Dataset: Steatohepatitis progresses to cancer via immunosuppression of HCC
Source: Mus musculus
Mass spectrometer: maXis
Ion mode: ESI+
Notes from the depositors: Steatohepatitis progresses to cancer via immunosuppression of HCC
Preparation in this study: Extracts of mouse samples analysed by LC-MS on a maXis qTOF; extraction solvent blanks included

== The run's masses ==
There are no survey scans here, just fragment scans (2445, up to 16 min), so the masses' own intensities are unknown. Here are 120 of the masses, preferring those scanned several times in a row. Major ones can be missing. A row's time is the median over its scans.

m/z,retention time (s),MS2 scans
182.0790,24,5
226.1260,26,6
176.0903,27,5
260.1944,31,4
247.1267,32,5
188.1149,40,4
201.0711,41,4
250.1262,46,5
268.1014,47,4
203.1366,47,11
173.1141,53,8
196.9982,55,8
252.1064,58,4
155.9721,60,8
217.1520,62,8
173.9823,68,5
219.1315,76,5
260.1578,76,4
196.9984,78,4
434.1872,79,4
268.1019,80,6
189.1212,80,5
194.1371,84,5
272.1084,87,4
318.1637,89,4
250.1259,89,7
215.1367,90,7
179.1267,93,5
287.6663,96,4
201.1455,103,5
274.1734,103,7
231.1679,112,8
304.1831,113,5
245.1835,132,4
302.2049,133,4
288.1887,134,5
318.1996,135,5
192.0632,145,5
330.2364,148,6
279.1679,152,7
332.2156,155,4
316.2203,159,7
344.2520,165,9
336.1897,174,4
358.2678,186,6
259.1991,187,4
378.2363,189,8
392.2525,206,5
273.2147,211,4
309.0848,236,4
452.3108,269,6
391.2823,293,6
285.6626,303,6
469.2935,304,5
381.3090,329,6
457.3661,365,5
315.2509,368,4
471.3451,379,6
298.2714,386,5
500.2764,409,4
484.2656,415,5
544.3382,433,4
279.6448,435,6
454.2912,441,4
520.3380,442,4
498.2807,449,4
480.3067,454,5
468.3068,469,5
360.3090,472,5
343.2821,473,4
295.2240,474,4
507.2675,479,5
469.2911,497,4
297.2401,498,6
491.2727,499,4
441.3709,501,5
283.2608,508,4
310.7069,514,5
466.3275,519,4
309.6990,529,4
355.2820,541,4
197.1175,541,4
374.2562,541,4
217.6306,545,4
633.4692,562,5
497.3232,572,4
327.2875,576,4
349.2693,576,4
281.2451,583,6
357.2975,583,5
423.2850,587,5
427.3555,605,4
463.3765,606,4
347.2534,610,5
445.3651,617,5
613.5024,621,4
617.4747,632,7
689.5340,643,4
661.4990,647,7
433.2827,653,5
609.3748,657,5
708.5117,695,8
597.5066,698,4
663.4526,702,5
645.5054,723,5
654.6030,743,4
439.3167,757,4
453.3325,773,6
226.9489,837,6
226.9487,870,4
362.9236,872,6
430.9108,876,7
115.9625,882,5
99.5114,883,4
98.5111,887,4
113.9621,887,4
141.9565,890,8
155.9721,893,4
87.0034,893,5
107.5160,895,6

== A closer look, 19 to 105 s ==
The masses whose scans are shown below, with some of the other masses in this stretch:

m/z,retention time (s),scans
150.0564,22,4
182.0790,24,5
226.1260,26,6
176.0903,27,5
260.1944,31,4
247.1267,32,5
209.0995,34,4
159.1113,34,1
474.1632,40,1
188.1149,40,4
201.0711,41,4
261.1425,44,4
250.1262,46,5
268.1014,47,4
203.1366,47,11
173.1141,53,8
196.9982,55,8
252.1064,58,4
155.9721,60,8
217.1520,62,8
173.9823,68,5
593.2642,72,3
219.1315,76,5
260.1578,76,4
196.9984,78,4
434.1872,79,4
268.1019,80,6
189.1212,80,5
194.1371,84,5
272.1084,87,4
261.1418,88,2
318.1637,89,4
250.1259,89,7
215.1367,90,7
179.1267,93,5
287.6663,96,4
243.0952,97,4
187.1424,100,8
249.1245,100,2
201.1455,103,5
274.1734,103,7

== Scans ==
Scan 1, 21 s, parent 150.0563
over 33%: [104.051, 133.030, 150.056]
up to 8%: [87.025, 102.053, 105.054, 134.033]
Methionine, CSCCC(N)C(=O)O; C5H11NO2S, [M+H]+. No standard was run. Likely class: Carboxylic acids and derivatives.
Chance of each structure for C5H11NO2S [M+H]+:
Methionine, CSCCC(N)C(=O)O 91%
other 9%
Annotated peaks:
102.053 C4H8NO2+ (loss of CH4S)
104.051 C4H10NS+ (loss of CH2O2)
133.030 C5H9O2S+ (loss of NH3)
150.056 C5H12NO2S+ (precursor)

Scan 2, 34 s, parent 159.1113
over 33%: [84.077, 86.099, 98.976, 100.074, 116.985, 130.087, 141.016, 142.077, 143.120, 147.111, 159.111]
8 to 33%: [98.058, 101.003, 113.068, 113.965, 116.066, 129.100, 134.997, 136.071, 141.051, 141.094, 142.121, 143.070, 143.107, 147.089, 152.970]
Best ion formula, uncertain: C7H15N2O2+. A better scan would help confirm this. Some main peaks are unassigned, so the spectrum may be mixed.

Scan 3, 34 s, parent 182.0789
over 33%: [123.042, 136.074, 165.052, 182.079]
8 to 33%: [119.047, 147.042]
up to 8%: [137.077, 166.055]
Composition C9H12NO3+; not identified further. Likely class: Carboxylic acids and derivatives. Possibly formed in the source.
Annotated peaks:
119.047 C8H7O+ (loss of CH5NO2)
123.042 C7H7O2+ (loss of C2H5NO)
136.074 C8H10NO+ (loss of CH2O2)
147.042 C9H7O2+ (loss of H2O + NH3)
165.052 C9H9O3+ (loss of NH3)
182.079 C9H12NO3+ (precursor)

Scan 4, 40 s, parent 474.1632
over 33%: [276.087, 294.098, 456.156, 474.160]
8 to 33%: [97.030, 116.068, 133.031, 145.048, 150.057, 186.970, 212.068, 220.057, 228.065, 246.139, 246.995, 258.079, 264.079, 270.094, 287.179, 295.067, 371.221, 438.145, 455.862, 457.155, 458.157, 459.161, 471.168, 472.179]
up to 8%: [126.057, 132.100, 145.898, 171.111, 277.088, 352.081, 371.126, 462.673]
Precursor loses C6H12O6 to 294.098, C12H20O10 to 150.057. Ranked ion formulas (unconfirmed): C21H29N3NaO6S+ 0.08. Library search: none.

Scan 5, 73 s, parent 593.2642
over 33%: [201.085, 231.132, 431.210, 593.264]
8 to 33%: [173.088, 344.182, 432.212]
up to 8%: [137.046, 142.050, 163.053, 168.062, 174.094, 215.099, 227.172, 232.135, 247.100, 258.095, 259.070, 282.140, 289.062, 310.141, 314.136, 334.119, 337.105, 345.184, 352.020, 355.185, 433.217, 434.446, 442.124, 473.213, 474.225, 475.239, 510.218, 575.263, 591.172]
Likely formula C24H40N4O13 ([M+H]+, ion C24H41N4O13+). Likely class: Carboxylic acids and derivatives.
Chance of each structure for C24H40N4O13 [M+H]+:
CC(C)C(NC(=O)C1CC(O)CN1C(=O)C1CC(O)CN1C(=O)C(N)COC1OC(CO)C(O)C(O)C1O)C(=O)O (in silico) 14%
other 86%
Annotated peaks:
163.053 C13H7+
201.085 C8H13N2O4+
215.099 C9H15N2O4+
227.172 C12H23N2O2+
231.132 C10H19N2O4+
247.100 C8H15N4O5+
258.095 C11H16NO6+
259.070 C13H11N2O4+
310.141 C19H20NO3+
314.136 C18H20NO4+
337.105 C8H21N2O12+
352.020 C9H10N3O12+
431.210 C18H31N4O8+
442.124 C14H24N3O13+
475.239 C20H35N4O9+
593.264 C24H41N4O13+ (precursor)

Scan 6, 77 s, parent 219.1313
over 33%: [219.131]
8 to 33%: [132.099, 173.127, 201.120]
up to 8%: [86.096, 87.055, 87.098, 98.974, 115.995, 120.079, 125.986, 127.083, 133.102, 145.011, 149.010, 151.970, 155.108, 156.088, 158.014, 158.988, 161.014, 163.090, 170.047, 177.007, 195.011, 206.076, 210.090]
Likely formula C9H18N2O4 ([M+H]+, ion C9H19N2O4+). Likely class: Carboxylic acids and derivatives.
Chance of each structure for C9H18N2O4 [M+H]+:
Serylleucine, CC(C)CC(NC(=O)C(N)CO)C(=O)O 33%
Ser-Ile, CCC(C)C(NC(=O)C(N)CO)C(=O)O 9%
other 58%
Annotated peaks:
86.096 C5H12N+
120.079 C8H10N+
132.099 C6H14NO2+ (loss of C3H5NO2)
173.127 C8H17N2O2+ (loss of CH2O2)
201.120 C9H17N2O3+ (loss of H2O)
219.131 C9H19N2O4+ (precursor)

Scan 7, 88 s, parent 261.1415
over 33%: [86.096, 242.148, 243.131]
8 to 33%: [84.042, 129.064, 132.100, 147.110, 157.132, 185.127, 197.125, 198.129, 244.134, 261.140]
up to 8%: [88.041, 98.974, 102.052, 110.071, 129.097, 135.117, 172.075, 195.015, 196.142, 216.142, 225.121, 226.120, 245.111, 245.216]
Likely formula C11H20N2O5 ([M+H]+, ion C11H21N2O5+). Likely class: Carboxylic acids and derivatives.
Chance of each structure for C11H20N2O5 [M+H]+:
Glu-Leu, CC(C)CC(NC(=O)C(N)CCC(=O)O)C(=O)O 17%
glutamylisoleucine, CCC(C)C(NC(=O)C(N)CCC(=O)O)C(=O)O 14%
gamma-Glutamylleucine, CC(C)CC(NC(=O)CCC(N)C(=O)O)C(=O)O 5%
other 64%
Annotated peaks:
84.042 C4H6NO+
86.096 C5H12N+
129.064 C5H9N2O2+
132.100 C6H14NO2+
157.132 C8H17N2O+
172.075 C11H10NO+
185.127 C9H17N2O2+ (loss of C2H4O3)
197.125 C10H17N2O2+ (loss of CH2O2 + H2O)
225.121 C11H17N2O3+ (loss of 2 H2O)
243.131 C11H19N2O4+ (loss of H2O)
245.111 C10H17N2O5+ (loss of CH4)
261.140 C11H21N2O5+ (precursor)

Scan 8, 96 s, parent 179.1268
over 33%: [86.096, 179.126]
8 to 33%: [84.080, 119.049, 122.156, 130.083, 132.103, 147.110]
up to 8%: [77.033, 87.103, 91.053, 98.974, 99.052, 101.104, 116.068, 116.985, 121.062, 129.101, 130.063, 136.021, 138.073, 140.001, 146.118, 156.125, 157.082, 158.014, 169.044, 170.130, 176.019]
Low-mass fragments fit 86.096 C5H12N+, 84.080 C5H10N+. Often a marker: 86.096 (leucine or isoleucine immonium), 84.080 (lysine or pipecolate immonium); isomers are possible. No formula scored well. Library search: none.

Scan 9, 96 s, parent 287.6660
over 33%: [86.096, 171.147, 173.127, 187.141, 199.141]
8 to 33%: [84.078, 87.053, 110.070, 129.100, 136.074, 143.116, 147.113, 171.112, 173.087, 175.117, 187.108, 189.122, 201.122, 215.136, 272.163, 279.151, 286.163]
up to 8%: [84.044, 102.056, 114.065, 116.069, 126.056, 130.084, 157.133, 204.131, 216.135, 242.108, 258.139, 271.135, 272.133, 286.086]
Low-mass fragments fit 86.096 C5H12N+, 84.044 C4H6NO+. Often a marker: 86.096 (leucine or isoleucine immonium); isomers are possible. No formula scored well. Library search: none.

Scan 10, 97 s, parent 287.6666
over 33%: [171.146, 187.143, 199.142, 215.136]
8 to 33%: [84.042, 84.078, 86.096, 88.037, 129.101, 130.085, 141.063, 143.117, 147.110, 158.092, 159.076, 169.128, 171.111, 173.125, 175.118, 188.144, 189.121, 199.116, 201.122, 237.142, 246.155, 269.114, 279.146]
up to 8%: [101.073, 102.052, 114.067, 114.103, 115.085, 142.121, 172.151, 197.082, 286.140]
Low-mass fragments fit 86.096 C5H12N+. Often a marker: 86.096 (leucine or isoleucine immonium); isomers are possible. No formula scored well. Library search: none.

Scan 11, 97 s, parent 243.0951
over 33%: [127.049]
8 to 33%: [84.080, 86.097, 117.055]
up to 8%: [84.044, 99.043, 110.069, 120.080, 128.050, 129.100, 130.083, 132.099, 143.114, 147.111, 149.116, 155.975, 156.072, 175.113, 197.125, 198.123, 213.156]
Likely Thymidine, Cc1cn(C2CC(O)C(CO)O2)c(=O)[nH]c1=O (C10H14N2O5, [M+H]+). Likely class: Pyrimidine nucleosides.
Chance of each structure for C10H14N2O5 [M+H]+:
Thymidine, Cc1cn(C2CC(O)C(CO)O2)c(=O)[nH]c1=O 71%
other 29%
Annotated peaks:
84.044 C4H6NO+
84.080 C5H10N+
86.097 C5H12N+
99.043 C5H7O2+
117.055 C5H9O3+ (*C1CC(O)C(CO)O1)
127.049 C5H7N2O2+ (*n1cc(C)c(=O)[nH]c1=O)
129.100 C6H13N2O+

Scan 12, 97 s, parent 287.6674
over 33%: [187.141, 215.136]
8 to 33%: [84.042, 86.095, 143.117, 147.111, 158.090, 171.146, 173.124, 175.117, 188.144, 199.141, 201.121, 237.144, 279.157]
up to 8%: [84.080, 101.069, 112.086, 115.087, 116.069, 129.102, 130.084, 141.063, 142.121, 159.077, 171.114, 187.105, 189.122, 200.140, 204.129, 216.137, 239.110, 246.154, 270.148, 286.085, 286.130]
Low-mass fragments fit 86.095 C5H12N+. Often a marker: 86.095 (leucine or isoleucine immonium); isomers are possible. No formula scored well. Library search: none.

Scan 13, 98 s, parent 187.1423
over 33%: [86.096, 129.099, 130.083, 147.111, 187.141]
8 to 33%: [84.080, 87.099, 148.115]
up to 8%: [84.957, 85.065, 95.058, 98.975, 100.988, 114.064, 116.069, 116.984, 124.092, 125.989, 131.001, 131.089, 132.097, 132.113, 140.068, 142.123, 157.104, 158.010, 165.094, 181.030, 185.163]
Likely formula C9H18N2O2 ([M+H]+, ion C9H19N2O2+). A better scan would help confirm this.
Annotated peaks:
84.080 C5H10N+
85.065 C5H9O+
86.096 C5H12N+
116.069 C5H10NO2+ (loss of C4H9N)
147.111 C6H15N2O2+ (loss of C3H4)
187.141 C9H19N2O2+ (precursor)

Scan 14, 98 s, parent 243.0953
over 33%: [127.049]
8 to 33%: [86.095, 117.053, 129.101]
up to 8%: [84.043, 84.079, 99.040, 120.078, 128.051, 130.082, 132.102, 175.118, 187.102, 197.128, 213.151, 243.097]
Likely Thymidine, Cc1cn(C2CC(O)C(CO)O2)c(=O)[nH]c1=O (C10H14N2O5, [M+H]+). Likely class: Pyrimidine nucleosides.
Chance of each structure for C10H14N2O5 [M+H]+:
Thymidine, Cc1cn(C2CC(O)C(CO)O2)c(=O)[nH]c1=O 71%
other 29%
Annotated peaks:
84.043 C4H6NO+
84.079 C5H10N+
86.095 C5H12N+
117.053 C5H9O3+ (*C1CC(O)C(CO)O1)
127.049 C5H7N2O2+ (*n1cc(C)c(=O)[nH]c1=O)
129.101 C6H13N2O+
243.097 C10H15N2O5+ (precursor)

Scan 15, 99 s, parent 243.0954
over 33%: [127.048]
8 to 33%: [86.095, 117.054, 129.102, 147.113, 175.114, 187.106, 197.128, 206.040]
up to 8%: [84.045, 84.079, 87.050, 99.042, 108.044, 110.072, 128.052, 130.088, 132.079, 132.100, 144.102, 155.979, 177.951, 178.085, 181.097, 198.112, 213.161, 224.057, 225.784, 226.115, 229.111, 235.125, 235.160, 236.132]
Composition C10H15N2O5+; not identified further. A better scan would help confirm this.

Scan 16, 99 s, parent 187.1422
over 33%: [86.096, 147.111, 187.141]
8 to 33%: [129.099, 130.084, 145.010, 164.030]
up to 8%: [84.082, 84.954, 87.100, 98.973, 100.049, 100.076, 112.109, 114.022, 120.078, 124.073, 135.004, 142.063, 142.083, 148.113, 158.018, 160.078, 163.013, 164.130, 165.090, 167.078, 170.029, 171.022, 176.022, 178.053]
Likely formula C9H18N2O2 ([M+H]+, ion C9H19N2O2+). A better scan would help confirm this.
Annotated peaks:
86.096 C5H12N+
120.078 C8H10N+
130.084 C6H12NO2+ (loss of C3H7N)
147.111 C6H15N2O2+ (loss of C3H4)
187.141 C9H19N2O2+ (precursor)

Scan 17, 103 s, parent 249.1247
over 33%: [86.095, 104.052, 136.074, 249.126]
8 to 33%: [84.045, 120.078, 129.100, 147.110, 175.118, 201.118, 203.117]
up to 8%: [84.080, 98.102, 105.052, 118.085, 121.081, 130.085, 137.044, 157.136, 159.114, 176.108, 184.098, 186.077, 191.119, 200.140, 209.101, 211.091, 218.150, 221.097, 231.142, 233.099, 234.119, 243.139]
Tentatively met-val, CSCCC(N)C(=O)NC(C(=O)O)C(C)C or a related isomer (C10H20N2O3S, [M+H]+). Likely class: Carboxylic acids and derivatives.
Annotated peaks:
84.045 C4H6NO+
84.080 C5H10N+
86.095 C5H12N+
104.052 C4H10NS+
118.085 C5H12NO2+
130.085 C6H12NO2+
136.074 C8H10NO+
176.108 C8H18NOS+ (loss of C2H3NO2)
191.119 C8H19N2OS+ (loss of C2H2O2)
249.126 C10H21N2O3S+ (precursor)

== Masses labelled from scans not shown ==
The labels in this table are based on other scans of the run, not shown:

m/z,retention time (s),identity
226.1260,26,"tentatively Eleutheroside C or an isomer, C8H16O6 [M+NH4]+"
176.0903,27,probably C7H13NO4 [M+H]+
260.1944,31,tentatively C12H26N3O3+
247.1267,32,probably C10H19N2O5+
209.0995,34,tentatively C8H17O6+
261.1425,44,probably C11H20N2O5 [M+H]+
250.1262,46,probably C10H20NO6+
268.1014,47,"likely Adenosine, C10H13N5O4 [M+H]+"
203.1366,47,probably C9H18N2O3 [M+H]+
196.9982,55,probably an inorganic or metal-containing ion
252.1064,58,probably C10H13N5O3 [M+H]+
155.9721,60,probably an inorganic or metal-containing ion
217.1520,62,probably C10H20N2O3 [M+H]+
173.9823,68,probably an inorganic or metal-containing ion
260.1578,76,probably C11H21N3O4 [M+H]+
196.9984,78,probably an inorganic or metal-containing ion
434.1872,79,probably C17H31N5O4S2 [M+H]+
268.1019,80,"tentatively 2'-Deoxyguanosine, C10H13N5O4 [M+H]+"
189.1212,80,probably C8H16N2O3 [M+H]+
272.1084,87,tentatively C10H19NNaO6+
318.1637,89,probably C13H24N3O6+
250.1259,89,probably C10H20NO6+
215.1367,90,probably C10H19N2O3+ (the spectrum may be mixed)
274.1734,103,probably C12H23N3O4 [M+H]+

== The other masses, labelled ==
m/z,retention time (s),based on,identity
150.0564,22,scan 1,"Methionine, C5H11NO2S [M+H]+"
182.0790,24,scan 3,C9H12NO3+
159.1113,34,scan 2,tentatively C7H15N2O2+ (the spectrum may be mixed)
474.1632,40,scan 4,unknown
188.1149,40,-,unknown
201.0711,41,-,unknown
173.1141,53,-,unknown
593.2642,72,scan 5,probably C24H40N4O13 [M+H]+
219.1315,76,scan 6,probably C9H18N2O4 [M+H]+
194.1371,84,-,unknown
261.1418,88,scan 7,probably C11H20N2O5 [M+H]+
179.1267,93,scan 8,unknown
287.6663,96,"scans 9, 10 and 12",unknown
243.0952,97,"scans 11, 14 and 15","likely Thymidine, C10H14N2O5 [M+H]+"
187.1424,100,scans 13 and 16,probably C9H18N2O2 [M+H]+
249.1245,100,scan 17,"tentatively met-val or an isomer, C10H20N2O3S [M+H]+"
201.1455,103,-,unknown